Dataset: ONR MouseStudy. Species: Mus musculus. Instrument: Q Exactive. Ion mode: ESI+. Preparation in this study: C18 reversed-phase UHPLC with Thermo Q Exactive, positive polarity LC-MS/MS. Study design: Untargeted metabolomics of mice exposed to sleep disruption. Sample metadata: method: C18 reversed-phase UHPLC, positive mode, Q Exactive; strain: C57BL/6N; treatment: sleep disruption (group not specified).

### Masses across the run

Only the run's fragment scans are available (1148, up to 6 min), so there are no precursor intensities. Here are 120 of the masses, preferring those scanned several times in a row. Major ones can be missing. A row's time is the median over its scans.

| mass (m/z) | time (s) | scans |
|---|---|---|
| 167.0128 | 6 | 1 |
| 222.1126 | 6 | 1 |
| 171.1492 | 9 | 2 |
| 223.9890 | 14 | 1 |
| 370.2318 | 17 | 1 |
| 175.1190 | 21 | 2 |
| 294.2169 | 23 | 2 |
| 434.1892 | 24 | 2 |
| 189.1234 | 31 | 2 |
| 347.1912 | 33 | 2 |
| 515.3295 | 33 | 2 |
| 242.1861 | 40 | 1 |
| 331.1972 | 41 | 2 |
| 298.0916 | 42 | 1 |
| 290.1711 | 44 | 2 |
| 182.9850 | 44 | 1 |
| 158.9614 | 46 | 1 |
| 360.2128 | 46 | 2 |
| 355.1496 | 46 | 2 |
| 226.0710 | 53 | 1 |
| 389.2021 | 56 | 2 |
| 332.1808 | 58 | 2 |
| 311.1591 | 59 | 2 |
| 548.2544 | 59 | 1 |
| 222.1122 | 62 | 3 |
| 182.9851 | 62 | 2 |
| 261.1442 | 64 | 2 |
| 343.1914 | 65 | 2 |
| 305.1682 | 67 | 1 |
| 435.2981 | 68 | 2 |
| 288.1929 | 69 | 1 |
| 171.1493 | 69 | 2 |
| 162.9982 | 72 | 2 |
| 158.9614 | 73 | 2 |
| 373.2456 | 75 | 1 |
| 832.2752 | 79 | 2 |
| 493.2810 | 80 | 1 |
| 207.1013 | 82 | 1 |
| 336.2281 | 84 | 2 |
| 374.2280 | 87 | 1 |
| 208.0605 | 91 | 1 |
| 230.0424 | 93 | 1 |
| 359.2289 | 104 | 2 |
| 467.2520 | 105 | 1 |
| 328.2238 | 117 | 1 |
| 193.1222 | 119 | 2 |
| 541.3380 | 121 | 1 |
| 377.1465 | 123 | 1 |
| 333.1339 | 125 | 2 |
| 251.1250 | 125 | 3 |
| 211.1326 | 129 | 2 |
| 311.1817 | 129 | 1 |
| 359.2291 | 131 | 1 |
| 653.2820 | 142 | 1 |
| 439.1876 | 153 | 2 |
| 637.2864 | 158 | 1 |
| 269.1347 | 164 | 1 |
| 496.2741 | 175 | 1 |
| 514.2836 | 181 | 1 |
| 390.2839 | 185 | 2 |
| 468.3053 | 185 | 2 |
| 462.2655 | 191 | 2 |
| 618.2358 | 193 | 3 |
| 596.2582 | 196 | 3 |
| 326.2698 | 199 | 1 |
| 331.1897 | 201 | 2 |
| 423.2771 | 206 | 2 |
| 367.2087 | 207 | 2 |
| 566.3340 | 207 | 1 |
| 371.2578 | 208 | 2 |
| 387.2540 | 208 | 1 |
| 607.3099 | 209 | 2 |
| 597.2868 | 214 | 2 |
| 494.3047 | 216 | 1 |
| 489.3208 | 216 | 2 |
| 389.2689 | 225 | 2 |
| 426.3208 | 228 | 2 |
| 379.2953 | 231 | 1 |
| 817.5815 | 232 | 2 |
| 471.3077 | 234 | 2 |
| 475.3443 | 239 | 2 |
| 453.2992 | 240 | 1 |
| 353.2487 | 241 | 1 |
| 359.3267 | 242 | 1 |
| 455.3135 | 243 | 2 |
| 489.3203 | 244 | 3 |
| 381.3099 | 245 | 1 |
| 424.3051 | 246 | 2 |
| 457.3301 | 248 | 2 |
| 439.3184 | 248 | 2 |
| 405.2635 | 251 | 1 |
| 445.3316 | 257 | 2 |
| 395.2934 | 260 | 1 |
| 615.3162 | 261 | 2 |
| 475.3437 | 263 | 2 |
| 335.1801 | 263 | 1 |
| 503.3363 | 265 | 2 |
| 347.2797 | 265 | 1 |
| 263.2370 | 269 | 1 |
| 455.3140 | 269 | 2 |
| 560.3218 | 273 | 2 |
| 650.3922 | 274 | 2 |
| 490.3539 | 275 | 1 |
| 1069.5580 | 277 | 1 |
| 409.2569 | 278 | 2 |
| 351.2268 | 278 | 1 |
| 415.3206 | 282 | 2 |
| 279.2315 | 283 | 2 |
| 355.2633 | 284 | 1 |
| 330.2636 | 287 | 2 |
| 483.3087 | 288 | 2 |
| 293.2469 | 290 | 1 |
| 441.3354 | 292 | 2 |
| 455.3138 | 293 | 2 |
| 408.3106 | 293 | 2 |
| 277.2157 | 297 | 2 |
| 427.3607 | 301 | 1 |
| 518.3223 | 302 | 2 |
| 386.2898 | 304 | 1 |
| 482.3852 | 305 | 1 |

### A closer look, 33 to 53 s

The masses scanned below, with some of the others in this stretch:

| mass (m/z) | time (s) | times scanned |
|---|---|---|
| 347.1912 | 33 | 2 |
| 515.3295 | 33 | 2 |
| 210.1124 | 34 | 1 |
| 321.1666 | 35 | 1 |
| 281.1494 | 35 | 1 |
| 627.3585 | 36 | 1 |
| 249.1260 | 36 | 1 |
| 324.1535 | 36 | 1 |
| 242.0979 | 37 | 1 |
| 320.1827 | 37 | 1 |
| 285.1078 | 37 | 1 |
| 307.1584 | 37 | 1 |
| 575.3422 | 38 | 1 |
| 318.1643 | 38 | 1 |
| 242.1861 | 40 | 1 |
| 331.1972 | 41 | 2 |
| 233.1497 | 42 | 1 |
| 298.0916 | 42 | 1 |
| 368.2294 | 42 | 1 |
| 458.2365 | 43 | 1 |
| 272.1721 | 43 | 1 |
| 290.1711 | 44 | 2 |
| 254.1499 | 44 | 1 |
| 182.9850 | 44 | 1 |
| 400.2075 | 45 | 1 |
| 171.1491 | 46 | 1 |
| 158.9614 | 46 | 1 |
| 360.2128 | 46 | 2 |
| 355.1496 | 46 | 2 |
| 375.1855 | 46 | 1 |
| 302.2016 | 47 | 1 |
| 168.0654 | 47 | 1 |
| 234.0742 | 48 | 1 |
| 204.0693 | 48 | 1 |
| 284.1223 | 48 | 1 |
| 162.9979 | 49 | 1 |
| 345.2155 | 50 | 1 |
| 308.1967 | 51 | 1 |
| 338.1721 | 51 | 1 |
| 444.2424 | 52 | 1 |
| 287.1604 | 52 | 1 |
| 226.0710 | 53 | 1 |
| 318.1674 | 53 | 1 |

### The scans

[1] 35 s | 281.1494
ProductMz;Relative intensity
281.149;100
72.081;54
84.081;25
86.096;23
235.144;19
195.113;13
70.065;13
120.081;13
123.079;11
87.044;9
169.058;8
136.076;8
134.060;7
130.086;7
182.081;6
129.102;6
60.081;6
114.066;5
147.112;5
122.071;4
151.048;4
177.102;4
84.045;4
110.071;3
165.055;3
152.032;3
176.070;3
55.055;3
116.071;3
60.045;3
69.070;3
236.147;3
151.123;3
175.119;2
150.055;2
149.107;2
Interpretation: [M+H]+ of C14H20N2O4; a weak lead is Val-Tyr, CC(C)C(N)C(=O)NC(Cc1ccc(O)cc1)C(=O)O or something close to it. Likely class: Carboxylic acids and derivatives.
Peak formulas, by exact mass: 55.055 = C4H7+; 60.045 = C2H6NO+; 60.081 = C3H10N+; 69.070 = C5H9+; 70.065 = C4H8N+; 72.081 = C4H10N+; 84.045 = C4H6NO+; 84.081 = C5H10N+; 86.096 = C5H12N+; 87.044 = C4H7O2+; 116.071 = C5H10NO2+; 120.081 = C8H10N+; 129.102 = C6H13N2O+; 130.086 = C6H12NO2+; 134.060 = C8H8NO+; 136.076 = C8H10NO+; 147.112 = C6H15N2O2+; 149.107 = C9H13N2+; 150.055 = C8H8NO2+; 151.123 = C9H15N2+; 165.055 = C9H9O3+; 176.070 = C10H10NO2+; 177.102 = C10H13N2O+; 182.081 = C9H12NO3+ (C5H9NO lost); 195.113 = C10H15N2O2+ (C4H6O2 lost); 235.144 = C13H19N2O2+ (CH2O2 lost); 281.149 = C14H21N2O4+ (precursor)

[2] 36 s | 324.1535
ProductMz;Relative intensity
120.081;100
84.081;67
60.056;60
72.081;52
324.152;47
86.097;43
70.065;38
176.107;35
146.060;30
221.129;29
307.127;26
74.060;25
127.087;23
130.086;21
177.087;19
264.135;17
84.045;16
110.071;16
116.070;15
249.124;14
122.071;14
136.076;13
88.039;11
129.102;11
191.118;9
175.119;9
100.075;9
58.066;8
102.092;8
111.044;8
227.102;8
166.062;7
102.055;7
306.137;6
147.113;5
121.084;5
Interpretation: [M+H]+ of C15H21N3O5; a weak lead is Phe-Ala-Ser, CC(NC(=O)C(N)Cc1ccccc1)C(=O)NC(CO)C(=O)O or something close to it.
Peak formulas, by exact mass: 58.066 = C3H8N+; 70.065 = C4H8N+; 72.081 = C4H10N+; 74.060 = C3H8NO+; 84.045 = C4H6NO+; 84.081 = C5H10N+; 86.097 = C5H12N+; 88.039 = C3H6NO2+; 100.075 = C5H10NO+; 102.055 = C4H8NO2+; 102.092 = C5H12NO+; 110.071 = C5H8N3+; 111.044 = C6H7O2+; 116.070 = C5H10NO2+; 120.081 = C8H10N+; 122.071 = C6H8N3+; 127.087 = C6H11N2O+; 129.102 = C6H13N2O+; 130.086 = C6H12NO2+; 136.076 = C8H10NO+; 146.060 = C9H8NO+; 147.113 = C6H15N2O2+; 166.062 = C7H8N3O2+; 176.107 = C11H14NO+; 177.087 = C6H13N2O4+; 191.118 = C11H15N2O+; 221.129 = C12H17N2O2+; 227.102 = C10H15N2O4+ (C5H7NO lost); 249.124 = C13H17N2O3+ (C2H5NO2 lost); 264.135 = C13H18N3O3+ (C2H4O2 lost); 324.152 = C15H22N3O5+ (precursor)

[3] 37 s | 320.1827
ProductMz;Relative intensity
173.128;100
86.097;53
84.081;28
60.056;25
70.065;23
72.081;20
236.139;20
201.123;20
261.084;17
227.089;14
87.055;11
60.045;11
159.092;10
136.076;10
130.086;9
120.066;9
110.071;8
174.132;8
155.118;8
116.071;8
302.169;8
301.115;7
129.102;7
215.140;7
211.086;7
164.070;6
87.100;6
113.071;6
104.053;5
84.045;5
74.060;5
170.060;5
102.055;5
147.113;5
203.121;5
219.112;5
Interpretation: Best ion formula, uncertain: C13H26N3O6+.
Peak formulas, by exact mass: 60.045 = C2H6NO+; 70.065 = C4H8N+; 72.081 = C4H10N+; 74.060 = C3H8NO+; 84.045 = C4H6NO+; 84.081 = C5H10N+; 86.097 = C5H12N+; 87.055 = C3H7N2O+; 102.055 = C4H8NO2+; 110.071 = C5H8N3+; 113.071 = C5H9N2O+; 116.071 = C5H10NO2+; 120.066 = C4H10NO3+; 129.102 = C6H13N2O+; 130.086 = C6H12NO2+; 136.076 = C8H10NO+; 147.113 = C6H15N2O2+; 155.118 = C8H15N2O+; 159.092 = C10H11N2+; 164.070 = C9H10NO2+; 170.060 = C11H8NO+; 173.128 = C8H17N2O2+; 201.123 = C9H17N2O3+; 215.140 = C10H19N2O3+; 219.112 = C12H15N2O2+; 236.139 = C12H18N3O2+; 302.169 = C13H24N3O5+ (H2O lost)
Possible structures for C13H25N3O6 [M+H]+ (probability): Ser-Ile-Thr, CCC(C)C(NC(=O)C(N)CO)C(=O)NC(C(=O)O)C(C)O, p=0.39; Ser-Leu-Thr, CC(C)CC(NC(=O)C(N)CO)C(=O)NC(C(=O)O)C(C)O, p=0.03; not listed, p=0.58

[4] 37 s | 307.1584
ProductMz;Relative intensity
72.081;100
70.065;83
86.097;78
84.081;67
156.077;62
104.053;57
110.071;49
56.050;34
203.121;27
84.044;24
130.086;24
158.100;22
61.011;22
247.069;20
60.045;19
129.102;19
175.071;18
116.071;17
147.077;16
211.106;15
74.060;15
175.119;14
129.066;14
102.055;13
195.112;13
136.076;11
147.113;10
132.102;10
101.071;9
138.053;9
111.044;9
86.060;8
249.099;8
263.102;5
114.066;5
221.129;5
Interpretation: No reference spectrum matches. No confident formula. Fragments with one fitting formula: 147.113 C6H15N2O2+, 102.055 C4H8NO2+, 101.071 C4H9N2O+, 86.097 C5H12N+, 86.060 C4H8NO+, 84.081 C5H10N+, 84.044 C4H6NO+, 74.060 C3H8NO+, 72.081 C4H10N+, 70.065 C4H8N+, 60.045 C2H6NO+, 56.050 C3H6N+. Commonly read as 86.097 (leucine or isoleucine immonium), 84.081 (lysine or pipecolate immonium), 84.044 (glutamate or glutamine fragment), though other structures fit.

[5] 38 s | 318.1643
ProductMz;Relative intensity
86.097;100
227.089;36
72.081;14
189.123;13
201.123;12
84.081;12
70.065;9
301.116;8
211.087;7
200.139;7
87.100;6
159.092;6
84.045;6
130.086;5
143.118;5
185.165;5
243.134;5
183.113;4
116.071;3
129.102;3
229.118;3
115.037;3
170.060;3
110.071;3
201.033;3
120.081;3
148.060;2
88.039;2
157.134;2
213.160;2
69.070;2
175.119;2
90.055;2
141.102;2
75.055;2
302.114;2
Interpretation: Ion C13H24N3O6+, likely [M+H]+ of C13H23N3O6; structure open.
Peak formulas, by exact mass: 70.065 = C4H8N+; 72.081 = C4H10N+; 84.045 = C4H6NO+; 84.081 = C5H10N+; 86.097 = C5H12N+; 130.086 = C6H12NO2+; 143.118 = C7H15N2O+; 159.092 = C10H11N2+; 185.165 = C10H21N2O+; 189.123 = C8H17N2O3+; 200.139 = C9H18N3O2+; 201.123 = C9H17N2O3+; 227.089 = C9H13N3O4+•; 243.134 = C11H19N2O4+ (C2H5NO2 lost)
Possible structures for C13H23N3O6 [M+H]+ (probability): gamma-Glu-Leu-Gly, CC(C)CC(NC(=O)CCC(N)C(=O)O)C(=O)NCC(=O)O, p=0.16; not listed, p=0.84

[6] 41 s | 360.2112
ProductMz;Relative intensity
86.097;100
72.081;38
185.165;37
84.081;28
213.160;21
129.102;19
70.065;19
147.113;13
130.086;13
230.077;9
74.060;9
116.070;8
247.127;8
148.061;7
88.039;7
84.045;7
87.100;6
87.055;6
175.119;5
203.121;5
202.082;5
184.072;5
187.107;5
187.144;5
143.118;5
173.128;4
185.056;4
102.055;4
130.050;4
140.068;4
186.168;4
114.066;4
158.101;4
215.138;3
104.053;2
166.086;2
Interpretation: Ion C16H30N3O6+, likely [M+H]+ of C16H29N3O6; structure open. Likely class: Polypeptides.
Peak formulas, by exact mass: 70.065 = C4H8N+; 72.081 = C4H10N+; 74.060 = C3H8NO+; 84.045 = C4H6NO+; 84.081 = C5H10N+; 86.097 = C5H12N+; 87.055 = C3H7N2O+; 88.039 = C3H6NO2+; 102.055 = C4H8NO2+; 116.070 = C5H10NO2+; 129.102 = C6H13N2O+; 130.050 = C5H8NO3+; 130.086 = C6H12NO2+; 143.118 = C7H15N2O+; 147.113 = C6H15N2O2+; 148.061 = C5H10NO4+; 173.128 = C8H17N2O2+; 184.072 = C7H10N3O3+; 185.056 = C7H9N2O4+; 185.165 = C10H21N2O+; 187.107 = C8H15N2O3+; 187.144 = C9H19N2O2+; 202.082 = C7H12N3O4+; 213.160 = C11H21N2O2+; 230.077 = C8H12N3O5+; 247.127 = C10H19N2O5+
Possible structures for C16H29N3O6 [M+H]+ (probability): Val-Ile-Glu, CCC(C)C(NC(=O)C(N)C(C)C)C(=O)NC(CCC(=O)O)C(=O)O, p=0.06; Leu-Val-Glu, CC(C)CC(N)C(=O)NC(C(=O)NC(CCC(=O)O)C(=O)O)C(C)C, p=0.04; Ile-Val-Glu, CCC(C)C(N)C(=O)NC(C(=O)NC(CCC(=O)O)C(=O)O)C(C)C, p=0.04; not listed, p=0.86

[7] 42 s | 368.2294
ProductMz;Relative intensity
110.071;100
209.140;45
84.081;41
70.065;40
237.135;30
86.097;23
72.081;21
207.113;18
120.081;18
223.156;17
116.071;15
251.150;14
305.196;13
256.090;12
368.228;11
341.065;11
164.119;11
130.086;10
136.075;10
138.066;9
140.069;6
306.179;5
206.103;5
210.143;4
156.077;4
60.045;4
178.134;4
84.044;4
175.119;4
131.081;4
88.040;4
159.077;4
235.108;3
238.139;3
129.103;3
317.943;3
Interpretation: Ion C17H30N5O4+, likely [M+H]+ of C17H29N5O4; structure open.
Peak formulas, by exact mass: 60.045 = C2H6NO+; 70.065 = C4H8N+; 72.081 = C4H10N+; 84.044 = C4H6NO+; 84.081 = C5H10N+; 86.097 = C5H12N+; 110.071 = C5H8N3+; 116.071 = C5H10NO2+; 120.081 = C8H10N+; 130.086 = C6H12NO2+; 131.081 = C5H11N2O2+; 136.075 = C8H10NO+; 138.066 = C6H8N3O+; 156.077 = C6H10N3O2+; 164.119 = C9H14N3+; 175.119 = C6H15N4O2+; 178.134 = C10H16N3+; 206.103 = C9H12N5O+; 207.113 = C11H15N2O2+; 209.140 = C10H17N4O+; 223.156 = C11H19N4O+; 237.135 = C11H17N4O2+; 251.150 = C12H19N4O2+; 305.196 = C16H25N4O2+ (CH5NO2 lost); 306.179 = C16H24N3O3+ (CH6N2O lost); 368.228 = C17H30N5O4+ (precursor)
Possible structures for C17H29N5O4 [M+H]+ (probability): CCC(C)C(NC(=O)C(NC(=O)C(N)Cc1cnc[nH]1)C(C)C)C(=O)O, p=0.17; CC(C)CC(NC(=O)C(NC(=O)C(N)Cc1cnc[nH]1)C(C)C)C(=O)O, p=0.06; not listed, p=0.77

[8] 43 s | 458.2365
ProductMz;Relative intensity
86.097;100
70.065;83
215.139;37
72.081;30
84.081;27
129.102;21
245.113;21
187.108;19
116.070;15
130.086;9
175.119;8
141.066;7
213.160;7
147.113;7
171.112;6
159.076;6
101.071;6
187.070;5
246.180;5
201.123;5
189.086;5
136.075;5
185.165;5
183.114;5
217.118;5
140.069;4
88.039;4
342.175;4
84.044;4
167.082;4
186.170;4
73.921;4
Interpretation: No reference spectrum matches. No confident formula. Fragments with one fitting formula: 147.113 C6H15N2O2+, 141.066 C6H9N2O2+, 116.070 C5H10NO2+, 101.071 C4H9N2O+, 86.097 C5H12N+, 84.081 C5H10N+, 72.081 C4H10N+, 70.065 C4H8N+. Commonly read as 86.097 (leucine or isoleucine immonium), 84.081 (lysine or pipecolate immonium), 70.065 (proline immonium), though other structures fit.

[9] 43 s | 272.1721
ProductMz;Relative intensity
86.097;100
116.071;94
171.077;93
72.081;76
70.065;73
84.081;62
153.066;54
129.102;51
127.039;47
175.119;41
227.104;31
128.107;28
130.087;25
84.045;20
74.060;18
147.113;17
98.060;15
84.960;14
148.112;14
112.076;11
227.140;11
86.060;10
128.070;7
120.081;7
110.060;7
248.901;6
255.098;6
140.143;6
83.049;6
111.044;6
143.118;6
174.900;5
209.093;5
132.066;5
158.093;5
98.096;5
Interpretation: Ion C11H22N5O3+, likely [M+H]+ of C11H21N5O3; structure open. This scan alone may not settle the call.
Peak formulas, by exact mass: 70.065 = C4H8N+; 72.081 = C4H10N+; 74.060 = C3H8NO+; 83.049 = C5H7O+; 84.045 = C4H6NO+; 84.081 = C5H10N+; 86.060 = C4H8NO+; 86.097 = C5H12N+; 98.060 = C5H8NO+; 98.096 = C6H12N+; 110.060 = C6H8NO+; 111.044 = C6H7O2+; 112.076 = C6H10NO+; 116.071 = C5H10NO2+; 120.081 = C8H10N+; 127.039 = C6H7O3+; 128.070 = C6H10NO2+; 128.107 = C7H14NO+; 129.102 = C6H13N2O+; 130.087 = C6H12NO2+; 132.066 = C5H10NO3+; 140.143 = C9H18N+; 143.118 = C7H15N2O+; 147.113 = C6H15N2O2+; 153.066 = C7H9N2O2+; 158.093 = C6H12N3O2+; 171.077 = C7H11N2O3+; 175.119 = C6H15N4O2+ (C5H7NO lost)

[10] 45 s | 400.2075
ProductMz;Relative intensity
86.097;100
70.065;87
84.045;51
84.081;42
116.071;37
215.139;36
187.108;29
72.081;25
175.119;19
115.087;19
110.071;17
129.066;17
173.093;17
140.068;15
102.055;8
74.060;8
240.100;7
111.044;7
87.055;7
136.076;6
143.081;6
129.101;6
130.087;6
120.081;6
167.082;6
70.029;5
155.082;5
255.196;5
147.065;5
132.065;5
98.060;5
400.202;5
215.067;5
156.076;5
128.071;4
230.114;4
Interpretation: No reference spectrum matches. Formula candidates: C18H30N3O7+ 0.18. Fragments with one fitting formula: 143.081 C6H11N2O2+, 120.081 C8H10N+, 116.071 C5H10NO2+, 115.087 C5H11N2O+, 102.055 C4H8NO2+, 87.055 C3H7N2O+, 86.097 C5H12N+, 84.081 C5H10N+, 84.045 C4H6NO+, 74.060 C3H8NO+, 72.081 C4H10N+, 70.065 C4H8N+, 70.029 C3H4NO+. Commonly read as 86.097 (leucine or isoleucine immonium), 84.081 (lysine or pipecolate immonium), 84.045 (glutamate or glutamine fragment), though other structures fit.

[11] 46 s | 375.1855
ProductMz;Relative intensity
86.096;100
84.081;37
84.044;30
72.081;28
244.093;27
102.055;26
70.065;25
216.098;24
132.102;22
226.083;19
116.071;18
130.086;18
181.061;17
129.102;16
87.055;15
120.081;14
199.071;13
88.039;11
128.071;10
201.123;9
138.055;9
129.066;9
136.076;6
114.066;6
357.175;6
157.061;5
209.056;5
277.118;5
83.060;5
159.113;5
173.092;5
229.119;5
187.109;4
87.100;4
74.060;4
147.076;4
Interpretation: Ion C15H27N4O7+, likely [M+H]+ of C15H26N4O7; structure open.
Peak formulas, by exact mass: 70.065 = C4H8N+; 72.081 = C4H10N+; 74.060 = C3H8NO+; 83.060 = C4H7N2+; 84.044 = C4H6NO+; 84.081 = C5H10N+; 86.096 = C5H12N+; 87.055 = C3H7N2O+; 88.039 = C3H6NO2+; 102.055 = C4H8NO2+; 114.066 = C4H8N3O+; 116.071 = C5H10NO2+; 120.081 = C8H10N+; 128.071 = C6H10NO2+; 129.066 = C5H9N2O2+; 129.102 = C6H13N2O+; 130.086 = C6H12NO2+; 132.102 = C6H14NO2+; 136.076 = C8H10NO+; 138.055 = C7H8NO2+; 147.076 = C5H11N2O3+; 157.061 = C6H9N2O3+; 159.113 = C7H15N2O2+; 173.092 = C7H13N2O3+; 181.061 = C8H9N2O3+; 187.109 = C8H15N2O3+; 199.071 = C8H11N2O4+; 201.123 = C9H17N2O3+; 216.098 = C8H14N3O4+; 226.083 = C9H12N3O4+; 229.119 = C10H17N2O4+; 244.093 = C9H14N3O5+; 277.118 = C14H17N2O4+; 357.175 = C15H25N4O6+ (H2O lost)
Possible structures for C15H26N4O7 [M+H]+ (probability): Gln-Asp-Ile, CCC(C)C(NC(=O)C(CC(=O)O)NC(=O)C(N)CCC(N)=O)C(=O)O, p=0.07; Asn-Glu-Ile, CCC(C)C(NC(=O)C(CCC(=O)O)NC(=O)C(N)CC(N)=O)C(=O)O, p=0.03; not listed, p=0.90

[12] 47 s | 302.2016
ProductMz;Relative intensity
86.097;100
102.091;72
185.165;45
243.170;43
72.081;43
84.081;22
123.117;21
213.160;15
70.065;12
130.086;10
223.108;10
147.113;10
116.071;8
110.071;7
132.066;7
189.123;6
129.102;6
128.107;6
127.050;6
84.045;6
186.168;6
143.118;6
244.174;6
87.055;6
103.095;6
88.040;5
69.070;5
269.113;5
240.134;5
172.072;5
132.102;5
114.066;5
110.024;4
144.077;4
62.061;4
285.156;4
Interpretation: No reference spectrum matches. No confident formula. Fragments with one fitting formula: 88.040 C3H6NO2+, 87.055 C3H7N2O+, 86.097 C5H12N+, 84.081 C5H10N+, 84.045 C4H6NO+, 72.081 C4H10N+, 70.065 C4H8N+, 69.070 C5H9+. Commonly read as 86.097 (leucine or isoleucine immonium), 84.081 (lysine or pipecolate immonium), though other structures fit.

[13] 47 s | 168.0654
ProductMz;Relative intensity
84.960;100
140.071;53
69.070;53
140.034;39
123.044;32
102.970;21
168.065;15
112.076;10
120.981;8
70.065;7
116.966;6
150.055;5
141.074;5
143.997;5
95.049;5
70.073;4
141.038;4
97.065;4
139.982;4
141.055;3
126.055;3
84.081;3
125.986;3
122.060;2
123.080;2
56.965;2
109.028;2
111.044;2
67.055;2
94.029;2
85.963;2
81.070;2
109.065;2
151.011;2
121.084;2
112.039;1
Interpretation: Best ion formula, uncertain: C8H10NO3+.
Peak formulas, by exact mass: 69.070 = C5H9+ (C3HNO3 lost); 70.065 = C4H8N+ (C4H2O3 lost); 95.049 = C6H7O+ (C2H3NO2 lost); 97.065 = C6H9O+ (C2HNO2 lost); 112.076 = C6H10NO+ (C2O2 lost); 123.044 = C7H7O2+ (CH3NO lost); 140.034 = C6H6NO3+ (C2H4 lost); 140.071 = C7H10NO2+ (CO lost); 150.055 = C8H8NO2+ (H2O lost); 168.065 = C8H10NO3+ (precursor)

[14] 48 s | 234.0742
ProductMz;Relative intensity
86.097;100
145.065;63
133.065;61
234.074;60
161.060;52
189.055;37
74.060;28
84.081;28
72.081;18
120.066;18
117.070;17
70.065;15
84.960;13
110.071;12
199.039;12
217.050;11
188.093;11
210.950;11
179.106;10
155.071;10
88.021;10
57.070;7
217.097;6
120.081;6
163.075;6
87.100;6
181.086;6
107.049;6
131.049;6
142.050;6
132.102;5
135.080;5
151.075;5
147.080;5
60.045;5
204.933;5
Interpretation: Ion C10H13NNaO4+, likely [M+Na]+ of C10H13NO4; structure open. Another ion of the same compound would help confirm this.
Peak formulas, by exact mass: 57.070 = C4H9+; 60.045 = C2H6NO+; 70.065 = C4H8N+; 72.081 = C4H10N+; 74.060 = C3H8NO+; 84.081 = C5H10N+; 107.049 = C7H7O+; 117.070 = C9H9+; 120.066 = C4H10NO3+; 120.081 = C8H10N+; 131.049 = C9H7O+; 133.065 = C9H9O+; 135.080 = C9H11O+ (CH2NNaO3 lost); 142.050 = C6H8NO3+ (C4H5NaO lost); 145.065 = C10H9O+; 147.080 = C10H11O+ (H2NNaO3 lost); 151.075 = C9H11O2+ (CH2NNaO2 lost); 155.071 = C8H11O3+ (C2H2NNaO lost); 161.060 = C10H9O2+; 163.075 = C10H11O2+ (H2NNaO2 lost); 181.086 = C10H13O3+ (NNaO lost); 234.074 = C10H13NNaO4+ (precursor)

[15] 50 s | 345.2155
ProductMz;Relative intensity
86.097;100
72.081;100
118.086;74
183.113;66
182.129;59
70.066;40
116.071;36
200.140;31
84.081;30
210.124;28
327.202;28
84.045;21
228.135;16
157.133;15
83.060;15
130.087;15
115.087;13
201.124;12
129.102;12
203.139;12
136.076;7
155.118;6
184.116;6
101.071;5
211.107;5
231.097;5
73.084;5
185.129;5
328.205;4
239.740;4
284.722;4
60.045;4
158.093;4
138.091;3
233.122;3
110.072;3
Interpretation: [M+H]+ of C15H28N4O5; a weak lead is Gln-Val-Val, CC(C)C(NC(=O)C(NC(=O)C(N)CCC(N)=O)C(C)C)C(=O)O or something close to it.
Peak formulas, by exact mass: 70.066 = C4H8N+; 72.081 = C4H10N+; 83.060 = C4H7N2+; 84.045 = C4H6NO+; 84.081 = C5H10N+; 86.097 = C5H12N+; 101.071 = C4H9N2O+; 115.087 = C5H11N2O+; 116.071 = C5H10NO2+; 118.086 = C5H12NO2+; 129.102 = C6H13N2O+; 130.087 = C6H12NO2+; 136.076 = C8H10NO+; 155.118 = C8H15N2O+; 157.133 = C8H17N2O+; 182.129 = C9H16N3O+; 183.113 = C9H15N2O2+; 185.129 = C9H17N2O2+; 200.140 = C9H18N3O2+; 201.124 = C9H17N2O3+; 203.139 = C9H19N2O3+; 210.124 = C10H16N3O2+; 211.107 = C10H15N2O3+; 228.135 = C10H18N3O3+; 231.097 = C9H15N2O5+; 327.202 = C15H27N4O4+ (H2O lost)
Possible structures for C15H28N4O5 [M+H]+ (probability): Gln-Val-Val, CC(C)C(NC(=O)C(NC(=O)C(N)CCC(N)=O)C(C)C)C(=O)O, p=0.39; not listed, p=0.61

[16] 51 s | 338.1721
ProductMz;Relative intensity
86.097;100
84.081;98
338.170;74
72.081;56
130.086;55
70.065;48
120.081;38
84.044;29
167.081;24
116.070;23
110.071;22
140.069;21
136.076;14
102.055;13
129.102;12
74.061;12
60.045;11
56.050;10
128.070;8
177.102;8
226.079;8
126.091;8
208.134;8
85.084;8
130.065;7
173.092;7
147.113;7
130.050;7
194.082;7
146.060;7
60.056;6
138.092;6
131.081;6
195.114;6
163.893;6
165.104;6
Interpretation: Ion C16H24N3O5+, likely [M+H]+ of C16H23N3O5; structure open.
Peak formulas, by exact mass: 56.050 = C3H6N+; 60.045 = C2H6NO+; 70.065 = C4H8N+; 72.081 = C4H10N+; 74.061 = C3H8NO+; 84.044 = C4H6NO+; 84.081 = C5H10N+; 86.097 = C5H12N+; 102.055 = C4H8NO2+; 110.071 = C5H8N3+; 116.070 = C5H10NO2+; 120.081 = C8H10N+; 126.091 = C7H12NO+; 128.070 = C6H10NO2+; 129.102 = C6H13N2O+; 130.050 = C5H8NO3+; 130.065 = C9H8N+; 130.086 = C6H12NO2+; 131.081 = C5H11N2O2+; 136.076 = C8H10NO+; 138.092 = C8H12NO+; 146.060 = C9H8NO+; 147.113 = C6H15N2O2+; 167.081 = C8H11N2O2+; 173.092 = C7H13N2O3+; 177.102 = C10H13N2O+; 194.082 = C10H12NO3+; 195.114 = C10H15N2O2+; 208.134 = C12H18NO2+; 338.170 = C16H24N3O5+ (precursor)

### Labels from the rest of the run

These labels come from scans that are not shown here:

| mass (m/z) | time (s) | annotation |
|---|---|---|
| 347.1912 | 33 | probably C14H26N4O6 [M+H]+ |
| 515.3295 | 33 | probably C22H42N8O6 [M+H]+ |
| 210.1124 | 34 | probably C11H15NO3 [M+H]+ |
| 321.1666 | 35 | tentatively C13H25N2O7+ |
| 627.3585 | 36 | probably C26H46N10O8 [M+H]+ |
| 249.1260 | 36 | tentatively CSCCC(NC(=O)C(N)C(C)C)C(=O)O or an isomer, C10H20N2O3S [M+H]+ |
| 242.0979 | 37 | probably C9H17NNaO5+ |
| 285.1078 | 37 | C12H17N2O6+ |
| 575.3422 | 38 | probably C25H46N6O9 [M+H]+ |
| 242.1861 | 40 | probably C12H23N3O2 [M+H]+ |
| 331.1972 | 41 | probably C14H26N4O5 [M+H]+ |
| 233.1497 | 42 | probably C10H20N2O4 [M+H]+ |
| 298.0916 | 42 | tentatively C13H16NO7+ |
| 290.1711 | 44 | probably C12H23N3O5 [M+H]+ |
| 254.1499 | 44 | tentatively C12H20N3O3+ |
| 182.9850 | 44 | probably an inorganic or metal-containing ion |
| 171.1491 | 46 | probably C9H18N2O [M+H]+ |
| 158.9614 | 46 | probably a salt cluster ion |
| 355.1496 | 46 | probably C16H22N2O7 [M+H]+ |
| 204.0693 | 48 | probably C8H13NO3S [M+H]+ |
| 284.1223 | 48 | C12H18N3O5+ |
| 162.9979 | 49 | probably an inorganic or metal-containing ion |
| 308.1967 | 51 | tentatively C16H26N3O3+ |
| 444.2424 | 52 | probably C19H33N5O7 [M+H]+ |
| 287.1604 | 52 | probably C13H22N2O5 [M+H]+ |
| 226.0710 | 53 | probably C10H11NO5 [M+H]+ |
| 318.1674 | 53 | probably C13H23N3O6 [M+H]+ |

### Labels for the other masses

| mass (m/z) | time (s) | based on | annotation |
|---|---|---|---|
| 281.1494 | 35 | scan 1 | tentatively Val-Tyr or an isomer, C14H20N2O4 [M+H]+ |
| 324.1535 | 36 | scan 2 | tentatively Phe-Ala-Ser or an isomer, C15H21N3O5 [M+H]+ |
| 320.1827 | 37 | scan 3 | tentatively C13H26N3O6+ |
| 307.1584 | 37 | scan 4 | unlabelled |
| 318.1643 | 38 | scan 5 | probably C13H23N3O6 [M+H]+ |
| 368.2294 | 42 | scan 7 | probably C17H29N5O4 [M+H]+ |
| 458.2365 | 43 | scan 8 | unlabelled |
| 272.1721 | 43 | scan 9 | probably C11H21N5O3 [M+H]+ |
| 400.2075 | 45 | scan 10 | unlabelled |
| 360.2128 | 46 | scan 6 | probably C16H29N3O6 [M+H]+ |
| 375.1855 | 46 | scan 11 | probably C15H26N4O7 [M+H]+ |
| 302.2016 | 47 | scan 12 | unlabelled |
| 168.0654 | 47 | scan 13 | tentatively C8H10NO3+ |
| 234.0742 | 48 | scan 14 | probably C10H13NO4 [M+Na]+ |
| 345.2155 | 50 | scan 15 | tentatively Gln-Val-Val or an isomer, C15H28N4O5 [M+H]+ |
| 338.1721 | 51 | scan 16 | probably C16H23N3O5 [M+H]+ |